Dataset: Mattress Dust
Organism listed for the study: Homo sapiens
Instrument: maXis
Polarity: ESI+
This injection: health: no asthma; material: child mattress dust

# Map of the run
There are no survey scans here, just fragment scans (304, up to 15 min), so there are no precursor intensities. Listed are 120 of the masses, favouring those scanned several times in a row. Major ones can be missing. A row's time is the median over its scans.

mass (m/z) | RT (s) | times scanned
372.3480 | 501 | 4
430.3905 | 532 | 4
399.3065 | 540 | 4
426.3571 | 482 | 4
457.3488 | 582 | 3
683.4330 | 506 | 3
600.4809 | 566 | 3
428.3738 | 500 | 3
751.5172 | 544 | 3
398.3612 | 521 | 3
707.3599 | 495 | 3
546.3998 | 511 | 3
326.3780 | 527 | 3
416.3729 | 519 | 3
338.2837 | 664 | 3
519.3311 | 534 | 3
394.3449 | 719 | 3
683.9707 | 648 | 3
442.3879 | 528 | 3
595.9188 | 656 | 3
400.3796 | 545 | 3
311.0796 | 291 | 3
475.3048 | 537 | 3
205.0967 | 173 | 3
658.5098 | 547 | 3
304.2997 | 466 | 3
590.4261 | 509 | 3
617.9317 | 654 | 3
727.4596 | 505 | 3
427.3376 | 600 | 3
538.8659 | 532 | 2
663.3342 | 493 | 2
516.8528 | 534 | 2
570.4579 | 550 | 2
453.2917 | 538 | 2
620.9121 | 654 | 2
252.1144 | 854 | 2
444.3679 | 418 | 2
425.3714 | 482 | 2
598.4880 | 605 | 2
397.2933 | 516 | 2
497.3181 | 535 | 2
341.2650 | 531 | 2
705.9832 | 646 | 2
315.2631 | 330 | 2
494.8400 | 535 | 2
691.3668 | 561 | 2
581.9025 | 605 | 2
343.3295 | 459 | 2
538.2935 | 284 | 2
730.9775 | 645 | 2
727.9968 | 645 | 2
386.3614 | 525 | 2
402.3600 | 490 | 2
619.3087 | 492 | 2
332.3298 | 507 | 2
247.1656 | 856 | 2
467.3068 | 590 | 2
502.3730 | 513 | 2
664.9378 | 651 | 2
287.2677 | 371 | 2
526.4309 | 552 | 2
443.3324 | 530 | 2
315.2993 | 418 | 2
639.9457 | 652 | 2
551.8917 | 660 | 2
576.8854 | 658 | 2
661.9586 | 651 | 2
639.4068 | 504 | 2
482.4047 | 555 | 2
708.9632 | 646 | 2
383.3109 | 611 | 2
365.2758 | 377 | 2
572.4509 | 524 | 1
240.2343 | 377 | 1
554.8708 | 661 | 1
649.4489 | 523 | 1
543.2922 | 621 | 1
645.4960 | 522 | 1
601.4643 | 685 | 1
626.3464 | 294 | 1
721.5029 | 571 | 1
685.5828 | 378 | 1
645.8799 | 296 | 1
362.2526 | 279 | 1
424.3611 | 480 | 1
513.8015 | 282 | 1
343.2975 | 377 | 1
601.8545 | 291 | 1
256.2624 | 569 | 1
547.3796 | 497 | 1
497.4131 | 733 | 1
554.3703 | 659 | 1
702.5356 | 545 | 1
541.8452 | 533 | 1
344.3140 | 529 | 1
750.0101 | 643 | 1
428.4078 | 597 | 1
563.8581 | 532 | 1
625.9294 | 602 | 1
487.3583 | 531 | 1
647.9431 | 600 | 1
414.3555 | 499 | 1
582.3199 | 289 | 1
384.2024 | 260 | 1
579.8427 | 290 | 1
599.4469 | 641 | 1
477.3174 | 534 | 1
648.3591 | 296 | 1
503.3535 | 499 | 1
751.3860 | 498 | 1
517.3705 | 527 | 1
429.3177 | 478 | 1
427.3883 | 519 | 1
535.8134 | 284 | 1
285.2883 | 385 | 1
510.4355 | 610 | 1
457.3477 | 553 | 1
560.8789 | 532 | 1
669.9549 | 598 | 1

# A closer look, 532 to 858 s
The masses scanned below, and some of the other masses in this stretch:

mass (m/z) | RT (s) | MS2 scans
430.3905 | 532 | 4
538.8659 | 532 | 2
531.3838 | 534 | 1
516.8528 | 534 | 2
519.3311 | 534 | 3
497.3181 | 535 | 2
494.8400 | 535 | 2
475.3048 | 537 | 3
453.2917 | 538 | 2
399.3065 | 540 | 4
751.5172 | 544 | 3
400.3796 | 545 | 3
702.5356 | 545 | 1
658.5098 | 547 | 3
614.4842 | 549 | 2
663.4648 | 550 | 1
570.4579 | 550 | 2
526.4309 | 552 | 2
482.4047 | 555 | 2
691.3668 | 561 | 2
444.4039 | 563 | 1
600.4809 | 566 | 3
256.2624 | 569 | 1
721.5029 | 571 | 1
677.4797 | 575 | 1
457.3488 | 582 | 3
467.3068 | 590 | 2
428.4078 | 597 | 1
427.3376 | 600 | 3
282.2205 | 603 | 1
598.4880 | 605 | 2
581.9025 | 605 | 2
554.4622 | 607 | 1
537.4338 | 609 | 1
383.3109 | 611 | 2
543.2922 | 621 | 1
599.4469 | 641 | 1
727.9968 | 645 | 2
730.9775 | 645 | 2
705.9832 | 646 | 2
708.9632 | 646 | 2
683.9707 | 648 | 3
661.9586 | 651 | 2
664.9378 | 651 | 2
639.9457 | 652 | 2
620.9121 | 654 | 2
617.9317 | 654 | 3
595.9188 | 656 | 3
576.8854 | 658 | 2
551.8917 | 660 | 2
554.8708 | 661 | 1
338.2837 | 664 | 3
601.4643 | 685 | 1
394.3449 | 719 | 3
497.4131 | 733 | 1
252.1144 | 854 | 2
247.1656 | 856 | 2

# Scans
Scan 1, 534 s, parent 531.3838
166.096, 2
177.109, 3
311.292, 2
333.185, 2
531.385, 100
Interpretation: Ion C27H56NaO8+, likely [M+Na]+ of C27H56O8; structure open. Class: Organooxygen compounds. Another ion of the same compound would help confirm this.
Peak formulas, by exact mass: 531.385: precursor | 333.185: C14H30NaO7+ (loss of C13H26O) | 311.292: C20H39O2+

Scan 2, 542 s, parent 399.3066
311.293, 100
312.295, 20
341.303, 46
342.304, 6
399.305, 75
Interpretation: Tentatively 2-[2-[2-(2-tridecan-7-yloxyethoxy)ethoxy]ethoxy]ethanol, CCCCCCC(CCCCCC)OCCOCCOCCOCCO or a related isomer (C21H44O5, [M+Na]+). Class: Organooxygen compounds. Another ion of the same compound would help confirm this.
Peak formulas, by exact mass: 399.305: precursor | 341.303: C21H41O3+ | 311.293: C20H39O2+

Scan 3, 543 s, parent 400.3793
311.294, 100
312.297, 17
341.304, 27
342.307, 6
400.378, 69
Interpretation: Ion C24H50NO3+, likely [M]+ of C24H50NO3; structure open.
Peak formulas, by exact mass: 400.378: precursor | 341.304: C21H41O3+ (loss of C3H9N) | 311.294: C20H39O2+ (loss of C4H11NO)

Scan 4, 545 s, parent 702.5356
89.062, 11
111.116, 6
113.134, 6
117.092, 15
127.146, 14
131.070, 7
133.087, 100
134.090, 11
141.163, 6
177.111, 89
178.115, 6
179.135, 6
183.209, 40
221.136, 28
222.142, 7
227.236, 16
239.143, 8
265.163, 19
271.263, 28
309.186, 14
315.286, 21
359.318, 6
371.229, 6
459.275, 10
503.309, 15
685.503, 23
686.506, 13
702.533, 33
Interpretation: Ion C35H76NO12+, likely [M+NH4]+ of C35H72O12; structure open.
Peak formulas, by exact mass: 702.533: precursor | 686.506: C34H72NO12+ (loss of CH4) | 685.503: C35H73O12+ (loss of NH3) | 503.309: C22H47O12+ (loss of C13H29N) | 459.275: C20H43O11+ | 371.229: C16H35O9+ | 315.286: C19H39O3+ | 309.186: C21H25O2+ | 271.263: C17H35O2+ | 265.163: C12H25O6+ | 239.143: C17H19O+ | 227.236: C15H31O+ | 221.136: C10H21O5+ | 183.209: C13H27+ | 141.163: C10H21+ | 131.070: C6H11O3+ | 127.146: C9H19+ | 117.092: C6H13O2+ | 113.134: C8H17+ | 111.116: C8H15+ | 89.062: C4H9O2+
Ranked candidates for C35H72O12 [M+NH4]+: CCCCCCCCCCCCCOCCOCCOCCOCCOCCOCCOCCOCCOCCOCCOCCO (32%) | CC(C)CCCCCCCCCCOCCOCCOCCOCCOCCOCCOCCOCCOCCOCCOCCO (4%) | none of these (64%)

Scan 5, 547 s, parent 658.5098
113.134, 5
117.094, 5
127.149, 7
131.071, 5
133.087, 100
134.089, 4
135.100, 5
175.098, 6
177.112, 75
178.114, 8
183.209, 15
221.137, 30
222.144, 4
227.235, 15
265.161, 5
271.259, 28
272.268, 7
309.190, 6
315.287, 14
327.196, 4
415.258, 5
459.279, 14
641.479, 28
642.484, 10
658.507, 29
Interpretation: Tentatively C13-Alcohol-10-ethoxylate, CCCCCCCCCCCCCOCCOCCOCCOCCOCCOCCOCCOCCOCCOCCO or a related isomer (C33H68O11, [M+NH4]+). Class: Organooxygen compounds.
Peak formulas, by exact mass: 658.507: precursor | 641.479: C33H69O11+ (loss of NH3) | 459.279: C20H43O11+ (loss of C13H29N) | 415.258: C18H39O10+ | 327.196: C21H27O3+ | 315.287: C19H39O3+ | 309.190: C14H29O7+ | 265.161: C19H21O+ | 227.235: C15H31O+ | 221.137: C10H21O5+ | 183.209: C13H27+ | 175.098: C8H15O4+ | 135.100: C6H15O3+ | 131.071: C6H11O3+ | 127.149: C9H19+ | 113.134: C8H17+
Ranked candidates for C33H68O11 [M+NH4]+: C13-Alcohol-10-ethoxylate, CCCCCCCCCCCCCOCCOCCOCCOCCOCCOCCOCCOCCOCCOCCO (41%) | CC(C)CCCCCCCCCCOCCOCCOCCOCCOCCOCCOCCOCCOCCOCCO (4%) | none of these (55%)

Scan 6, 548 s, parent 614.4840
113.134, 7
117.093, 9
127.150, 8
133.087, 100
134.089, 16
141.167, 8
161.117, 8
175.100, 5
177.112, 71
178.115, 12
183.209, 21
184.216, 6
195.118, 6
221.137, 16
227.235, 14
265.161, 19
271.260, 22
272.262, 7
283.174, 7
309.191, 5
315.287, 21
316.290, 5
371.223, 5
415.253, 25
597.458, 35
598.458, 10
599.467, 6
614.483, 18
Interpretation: Tentatively CCCCCCCCCCCCCOCCOCCOCCOCCOCCOCCOCCOCCOCCO or a related isomer (C31H64O10, [M+NH4]+). Class: Organooxygen compounds.
Peak formulas, by exact mass: 614.483: precursor | 598.458: C30H64NO10+ (loss of CH4) | 597.458: C31H65O10+ (loss of NH3) | 415.253: C18H39O10+ (loss of C13H29N) | 315.287: C19H39O3+ | 309.191: C14H29O7+ | 283.174: C12H27O7+ | 271.260: C17H35O2+ | 227.235: C15H31O+ | 221.137: C10H21O5+ | 195.118: C15H15+ | 183.209: C13H27+ | 161.117: C8H17O3+ | 127.150: C9H19+ | 117.093: C6H13O2+ | 113.134: C8H17+
Ranked candidates for C31H64O10 [M+NH4]+: CCCCCCCCCCCCCOCCOCCOCCOCCOCCOCCOCCOCCOCCO (37%) | CC(C)CCCCCCCCCCOCCOCCOCCOCCOCCOCCOCCOCCOCCO (6%) | CCCCCCCCCCC(C)COCCOCCOCCOCCOCCOCCOCCOCCOCCO (4%) | none of these (53%)

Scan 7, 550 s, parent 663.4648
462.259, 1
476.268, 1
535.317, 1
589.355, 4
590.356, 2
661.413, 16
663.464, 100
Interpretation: Elutes with scan 5, and the two masses fit one molecule, C33H68O11, as [M+NH4]+ there and [M+Na]+ here. So this ion is probably C33H68NaO11+.

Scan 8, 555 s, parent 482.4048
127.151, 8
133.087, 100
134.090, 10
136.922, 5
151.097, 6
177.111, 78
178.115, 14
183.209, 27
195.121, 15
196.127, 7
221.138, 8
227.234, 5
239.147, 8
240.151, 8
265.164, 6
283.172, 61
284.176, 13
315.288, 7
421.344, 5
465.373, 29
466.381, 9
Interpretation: Ion C25H56NO7+, likely [M+NH4]+ of C25H52O7; structure open.
Peak formulas, by exact mass: 465.373: C25H53O7+ (loss of NH3) | 283.172: C12H27O7+ (loss of C13H29N) | 265.164: C12H25O6+ | 239.147: C10H23O6+ | 195.121: C8H19O5+ | 183.209: C13H27+ | 151.097: C6H15O4+
Ranked candidates for C25H52O7 [M+NH4]+: CCCCCCCCCCCCCOCCOCCOCCOCCOCCOCCO (24%) | CCCCCCCCCCCC(C)OCCOCCOCCOCCOCCOCCO (in silico) (8%) | none of these (68%)

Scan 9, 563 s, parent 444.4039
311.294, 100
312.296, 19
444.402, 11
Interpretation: Tentative composition C26H54NO4+.
Peak formulas, by exact mass: 444.402: precursor | 311.294: C20H39O2+ (loss of C6H15NO2)
Ranked candidates for C26H54NO4 [M]+: CCCCCCCCCCCCCCCCCC(=O)OCC[N+](C)(C)CCOCCO (in silico) (11%) | none of these (89%)

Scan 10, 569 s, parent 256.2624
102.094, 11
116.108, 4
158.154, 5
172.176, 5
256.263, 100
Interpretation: Tentative composition C16H34NO+.

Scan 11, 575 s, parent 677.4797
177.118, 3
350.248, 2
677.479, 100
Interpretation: The ion is C34H70NaO11+. Another ion of the same compound would help confirm this.

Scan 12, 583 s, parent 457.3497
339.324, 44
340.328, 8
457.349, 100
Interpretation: Tentative composition C24H50NaO6+. Another ion of the same compound would help confirm this.
Peak formulas, by exact mass: 457.349: precursor | 339.324: C22H43O2+

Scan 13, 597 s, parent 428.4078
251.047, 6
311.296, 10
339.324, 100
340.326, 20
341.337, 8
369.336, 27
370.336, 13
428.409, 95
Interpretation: Ion C26H54NO3+, likely [M]+ of C26H54NO3; structure open.
Peak formulas, by exact mass: 428.409: precursor | 370.336: C22H44NO3+ (loss of C4H10) | 369.336: C23H45O3+ (loss of C3H9N) | 339.324: C22H43O2+ (loss of C4H11NO) | 311.296: C20H39O2+ (loss of C6H15NO)
Ranked candidates for C26H54NO3 [M]+: CCCCCCCCCCCCCCCCCCCC(=O)OCC[N+](C)(C)CCO (in silico) (17%) | none of these (83%)

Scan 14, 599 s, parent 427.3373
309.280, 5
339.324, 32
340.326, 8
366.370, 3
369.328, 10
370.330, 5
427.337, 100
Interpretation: Tentatively 2-[2-[2-(2-pentadecoxyethoxy)ethoxy]ethoxy]ethanol, CCCCCCCCCCCCCCCOCCOCCOCCOCCO or a related isomer (C23H48O5, [M+Na]+). Class: Organooxygen compounds. Another ion of the same compound would help confirm this.
Peak formulas, by exact mass: 427.337: precursor | 339.324: C22H43O2+ | 309.280: C20H37O2+

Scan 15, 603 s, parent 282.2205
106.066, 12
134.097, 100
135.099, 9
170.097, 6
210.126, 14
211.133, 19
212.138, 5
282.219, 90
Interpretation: [M+H]+ of C20H27N; best candidate, uncertain: N-phenyl-4-(2,4,4-trimethylpentan-2-yl)aniline, CC(C)(C)CC(C)(C)c1ccc(Nc2ccccc2)cc1. Class: Benzene and substituted derivatives.
Peak formulas, by exact mass: 282.219: precursor | 210.126: C15H16N+ (loss of C5H12) | 170.097: C12H12N+ (loss of C8H16) | 134.097: C9H12N+ (loss of C11H16) | 106.066: C7H8N+ (loss of C13H20)
Ranked candidates for C20H27N [M+H]+: N-phenyl-4-(2,4,4-trimethylpentan-2-yl)aniline, CC(C)(C)CC(C)(C)c1ccc(Nc2ccccc2)cc1 (57%) | DBDPA, CC(C)(C)c1ccc(Nc2ccc(C(C)(C)C)cc2)cc1 (10%) | 4-(2-methylheptan-2-yl)-N-phenylaniline, CCCCCC(C)(C)c1ccc(Nc2ccccc2)cc1 (6%) | none of these (27%)

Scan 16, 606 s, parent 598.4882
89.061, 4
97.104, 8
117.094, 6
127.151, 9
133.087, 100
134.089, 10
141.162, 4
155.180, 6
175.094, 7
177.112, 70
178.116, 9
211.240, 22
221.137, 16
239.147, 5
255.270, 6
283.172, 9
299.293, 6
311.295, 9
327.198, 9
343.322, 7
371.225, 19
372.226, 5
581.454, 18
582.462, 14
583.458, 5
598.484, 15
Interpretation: Tentatively CCCCCCCCCCCCCCCOCCOCCOCCOCCOCCOCCOCCOCCO or a related isomer (C31H64O9, [M+NH4]+). Class: Organooxygen compounds.
Peak formulas, by exact mass: 598.484: precursor | 582.462: C30H64NO9+ (loss of CH4) | 371.225: C16H35O9+ | 311.295: C20H39O2+ | 299.293: C19H39O2+ | 255.270: C17H35O+ | 239.147: C10H23O6+ | 211.240: C15H31+ | 155.180: C11H23+ | 141.162: C10H21+
Ranked candidates for C31H64O9 [M+NH4]+: CCCCCCCCCCCCCCCOCCOCCOCCOCCOCCOCCOCCOCCO (41%) | none of these (59%)

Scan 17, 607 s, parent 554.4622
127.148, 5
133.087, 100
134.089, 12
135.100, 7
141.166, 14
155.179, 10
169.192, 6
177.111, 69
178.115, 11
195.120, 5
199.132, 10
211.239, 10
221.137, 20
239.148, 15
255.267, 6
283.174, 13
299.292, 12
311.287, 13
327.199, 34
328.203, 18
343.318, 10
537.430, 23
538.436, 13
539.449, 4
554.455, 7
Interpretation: Tentatively CCCCCCCCCCCCCCCOCCOCCOCCOCCOCCOCCOCCO or a related isomer (C29H60O8, [M+NH4]+). Class: Organooxygen compounds.
Peak formulas, by exact mass: 538.436: C28H60NO8+ (loss of CH4) | 537.430: C29H61O8+ (loss of NH3) | 327.199: C14H31O8+ | 299.292: C19H39O2+ | 283.174: C12H27O7+ | 255.267: C17H35O+ | 239.148: C10H23O6+ | 199.132: C11H19O3+ | 155.179: C11H23+ | 141.166: C10H21+ | 135.100: C6H15O3+ | 127.148: C9H19+

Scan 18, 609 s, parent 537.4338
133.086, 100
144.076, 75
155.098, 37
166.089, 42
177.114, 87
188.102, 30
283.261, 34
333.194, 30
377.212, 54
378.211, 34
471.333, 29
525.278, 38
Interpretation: Elutes with scan 17, and the two masses fit one molecule, C29H60O8, as [M+NH4]+ there and [M+H]+ here. The ion is then C29H61O8+.

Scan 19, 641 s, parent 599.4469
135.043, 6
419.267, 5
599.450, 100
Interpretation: Ion C32H64NaO8+, likely [M+Na]+ of C32H64O8; structure open. Another ion of the same compound would help confirm this.

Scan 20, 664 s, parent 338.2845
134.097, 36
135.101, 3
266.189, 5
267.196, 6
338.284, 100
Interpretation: Likely CC(C)(C)CC(C)(C)c1ccc(Nc2ccc(C(C)(C)C)cc2)cc1 (C24H35N, [M+H]+).
Peak formulas, by exact mass: 338.284: precursor | 266.189: C19H24N+ from *C(C)(C)c1ccc(Nc2ccc(C(C)(C)C)cc2)cc1 | 134.097: C9H12N+
Ranked candidates for C24H35N [M+H]+: CC(C)(C)CC(C)(C)c1ccc(Nc2ccc(C(C)(C)C)cc2)cc1 (75%) | none of these (25%)

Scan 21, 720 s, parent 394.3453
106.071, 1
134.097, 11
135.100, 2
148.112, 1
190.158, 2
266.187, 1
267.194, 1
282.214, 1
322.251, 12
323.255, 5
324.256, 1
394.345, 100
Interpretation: [M+H]+ of C28H43N; best candidate, uncertain: DODPA, CC(C)(C)CC(C)(C)c1ccc(Nc2ccc(C(C)(C)CC(C)(C)C)cc2)cc1. Class: Benzene and substituted derivatives.
Peak formulas, by exact mass: 394.345: precursor | 322.251: C23H32N+ (loss of C5H12) | 266.187: C19H24N+ (loss of C9H20) | 190.158: C13H20N+ | 148.112: C10H14N+ | 134.097: C9H12N+
Ranked candidates for C28H43N [M+H]+: DODPA, CC(C)(C)CC(C)(C)c1ccc(Nc2ccc(C(C)(C)CC(C)(C)C)cc2)cc1 (69%) | CCCCCC(C)(C)c1ccc(Nc2ccc(C(C)(C)CCCCC)cc2)cc1 (12%) | CCC(C)(C)C(C)(C)c1ccc(Nc2ccc(C(C)(C)C(C)(C)CC)cc2)cc1 (4%) | none of these (15%)

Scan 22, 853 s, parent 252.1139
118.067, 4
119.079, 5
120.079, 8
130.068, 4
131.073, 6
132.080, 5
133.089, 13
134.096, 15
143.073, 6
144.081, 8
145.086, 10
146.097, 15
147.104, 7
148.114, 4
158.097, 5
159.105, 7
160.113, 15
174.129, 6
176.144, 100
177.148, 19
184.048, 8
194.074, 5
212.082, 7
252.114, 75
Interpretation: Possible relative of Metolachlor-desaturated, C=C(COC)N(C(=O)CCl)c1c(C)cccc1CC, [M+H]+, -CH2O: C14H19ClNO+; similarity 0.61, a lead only. Ranked ion formulas (unconfirmed): C14H19ClNO+ 0.34.

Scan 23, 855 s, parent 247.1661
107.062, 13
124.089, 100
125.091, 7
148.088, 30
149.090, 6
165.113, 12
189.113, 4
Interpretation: Tentative composition C12H19N6+.
Peak formulas, by exact mass: 189.113: C10H13N4+ (loss of C2H6N2) | 165.113: C8H13N4+ (loss of C4H6N2) | 148.088: C8H10N3+ (loss of C4H9N3) | 124.089: C6H10N3+ (loss of C6H9N3) | 107.062: C6H7N2+ (loss of C6H12N4)

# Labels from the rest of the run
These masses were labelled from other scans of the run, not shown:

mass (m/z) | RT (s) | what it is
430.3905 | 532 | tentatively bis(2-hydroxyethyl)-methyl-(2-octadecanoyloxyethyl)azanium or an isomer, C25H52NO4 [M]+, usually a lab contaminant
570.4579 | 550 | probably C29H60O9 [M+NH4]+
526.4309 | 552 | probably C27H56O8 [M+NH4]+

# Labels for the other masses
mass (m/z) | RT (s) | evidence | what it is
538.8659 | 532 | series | probably an ethoxylated polymer, in a series with steps of C2H4O
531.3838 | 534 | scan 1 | probably C27H56O8 [M+Na]+
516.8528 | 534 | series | probably an ethoxylated polymer, in a series with steps of C2H4O
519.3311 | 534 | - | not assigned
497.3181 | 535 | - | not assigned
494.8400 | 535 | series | probably an ethoxylated polymer, in a series with steps of C2H4O
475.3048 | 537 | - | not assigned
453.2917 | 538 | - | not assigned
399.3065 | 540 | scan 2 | tentatively 2-[2-[2-(2-tridecan-7-yloxyethoxy)ethoxy]ethoxy]ethanol or an isomer, C21H44O5 [M+Na]+, usually a lab contaminant
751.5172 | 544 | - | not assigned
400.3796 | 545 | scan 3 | probably C24H50NO3 [M]+
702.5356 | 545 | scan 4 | probably C35H72O12 [M+NH4]+
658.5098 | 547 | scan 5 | tentatively C13-Alcohol-10-ethoxylate or an isomer, C33H68O11 [M+NH4]+, usually a lab contaminant
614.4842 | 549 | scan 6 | tentatively CCCCCCCCCCCCCOCCOCCOCCOCCOCCOCCOCCOCCOCCO or an isomer, C31H64O10 [M+NH4]+, usually a lab contaminant
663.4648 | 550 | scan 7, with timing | probably [M+Na]+ of the molecule that gives 658.5098 (tentatively C13-Alcohol-10-ethoxylate or an isomer), usually a lab contaminant
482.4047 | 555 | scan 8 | probably C25H52O7 [M+NH4]+
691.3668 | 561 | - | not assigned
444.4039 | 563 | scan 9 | tentatively C26H54NO4+
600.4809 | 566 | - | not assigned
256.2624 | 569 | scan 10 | tentatively C16H34NO+
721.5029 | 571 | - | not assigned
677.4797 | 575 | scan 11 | probably C34H70NaO11+
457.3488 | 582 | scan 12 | tentatively C24H50NaO6+
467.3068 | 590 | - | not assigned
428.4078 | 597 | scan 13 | probably C26H54NO3 [M]+
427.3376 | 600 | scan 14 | tentatively 2-[2-[2-(2-pentadecoxyethoxy)ethoxy]ethoxy]ethanol or an isomer, C23H48O5 [M+Na]+, usually a lab contaminant
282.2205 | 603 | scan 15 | tentatively N-phenyl-4-(2,4,4-trimethylpentan-2-yl)aniline, C20H27N [M+H]+, usually a lab contaminant
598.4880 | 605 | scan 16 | tentatively CCCCCCCCCCCCCCCOCCOCCOCCOCCOCCOCCOCCOCCO or an isomer, C31H64O9 [M+NH4]+, usually a lab contaminant
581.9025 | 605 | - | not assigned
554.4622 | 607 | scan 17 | tentatively CCCCCCCCCCCCCCCOCCOCCOCCOCCOCCOCCOCCO or an isomer, C29H60O8 [M+NH4]+, usually a lab contaminant
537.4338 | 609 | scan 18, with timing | probably [M+H]+ of the molecule that gives 554.4622 (tentatively CCCCCCCCCCCCCCCOCCOCCOCCOCCOCCOCCOCCO or an isomer), usually a lab contaminant
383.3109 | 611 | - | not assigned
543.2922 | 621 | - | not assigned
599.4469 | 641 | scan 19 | probably C32H64O8 [M+Na]+
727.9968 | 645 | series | probably an ethoxylated polymer, in a series with steps of C2H4O
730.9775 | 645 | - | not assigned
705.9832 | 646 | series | probably an ethoxylated polymer, in a series with steps of C2H4O
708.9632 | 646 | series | probably an ethoxylated polymer, in a series with steps of C2H4O
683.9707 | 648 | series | probably an ethoxylated polymer, in a series with steps of C2H4O
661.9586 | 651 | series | probably an ethoxylated polymer, in a series with steps of C2H4O
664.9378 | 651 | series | probably an ethoxylated polymer, in a series with steps of C2H4O
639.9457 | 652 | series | probably an ethoxylated polymer, in a series with steps of C2H4O
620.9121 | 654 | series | probably an ethoxylated polymer, in a series with steps of C2H4O
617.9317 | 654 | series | probably an ethoxylated polymer, in a series with steps of C2H4O
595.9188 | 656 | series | probably an ethoxylated polymer, in a series with steps of C2H4O
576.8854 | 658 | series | probably an ethoxylated polymer, in a series with steps of C2H4O
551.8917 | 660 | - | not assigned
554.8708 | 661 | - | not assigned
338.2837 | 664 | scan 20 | likely CC(C)(C)CC(C)(C)c1ccc(Nc2ccc(C(C)(C)C)cc2)cc1, C24H35N [M+H]+, usually a lab contaminant
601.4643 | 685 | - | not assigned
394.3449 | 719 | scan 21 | tentatively DODPA, C28H43N [M+H]+, usually a lab contaminant
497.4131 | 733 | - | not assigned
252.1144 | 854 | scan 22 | not assigned
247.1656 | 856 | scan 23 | tentatively C12H19N6+

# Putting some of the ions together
- At 547 s, 2 masses probably come from one molecule, tentatively C13-Alcohol-10-ethoxylate or an isomer (C33H68O11), usually a lab contaminant: 658.5098 [M+NH4]+ and 663.4648 [M+Na]+.
- At 607 s, 2 masses probably come from one molecule, tentatively CCCCCCCCCCCCCCCOCCOCCOCCOCCOCCOCCOCCO or an isomer (C29H60O8), usually a lab contaminant: 554.4622 [M+NH4]+ and 537.4338 [M+H]+.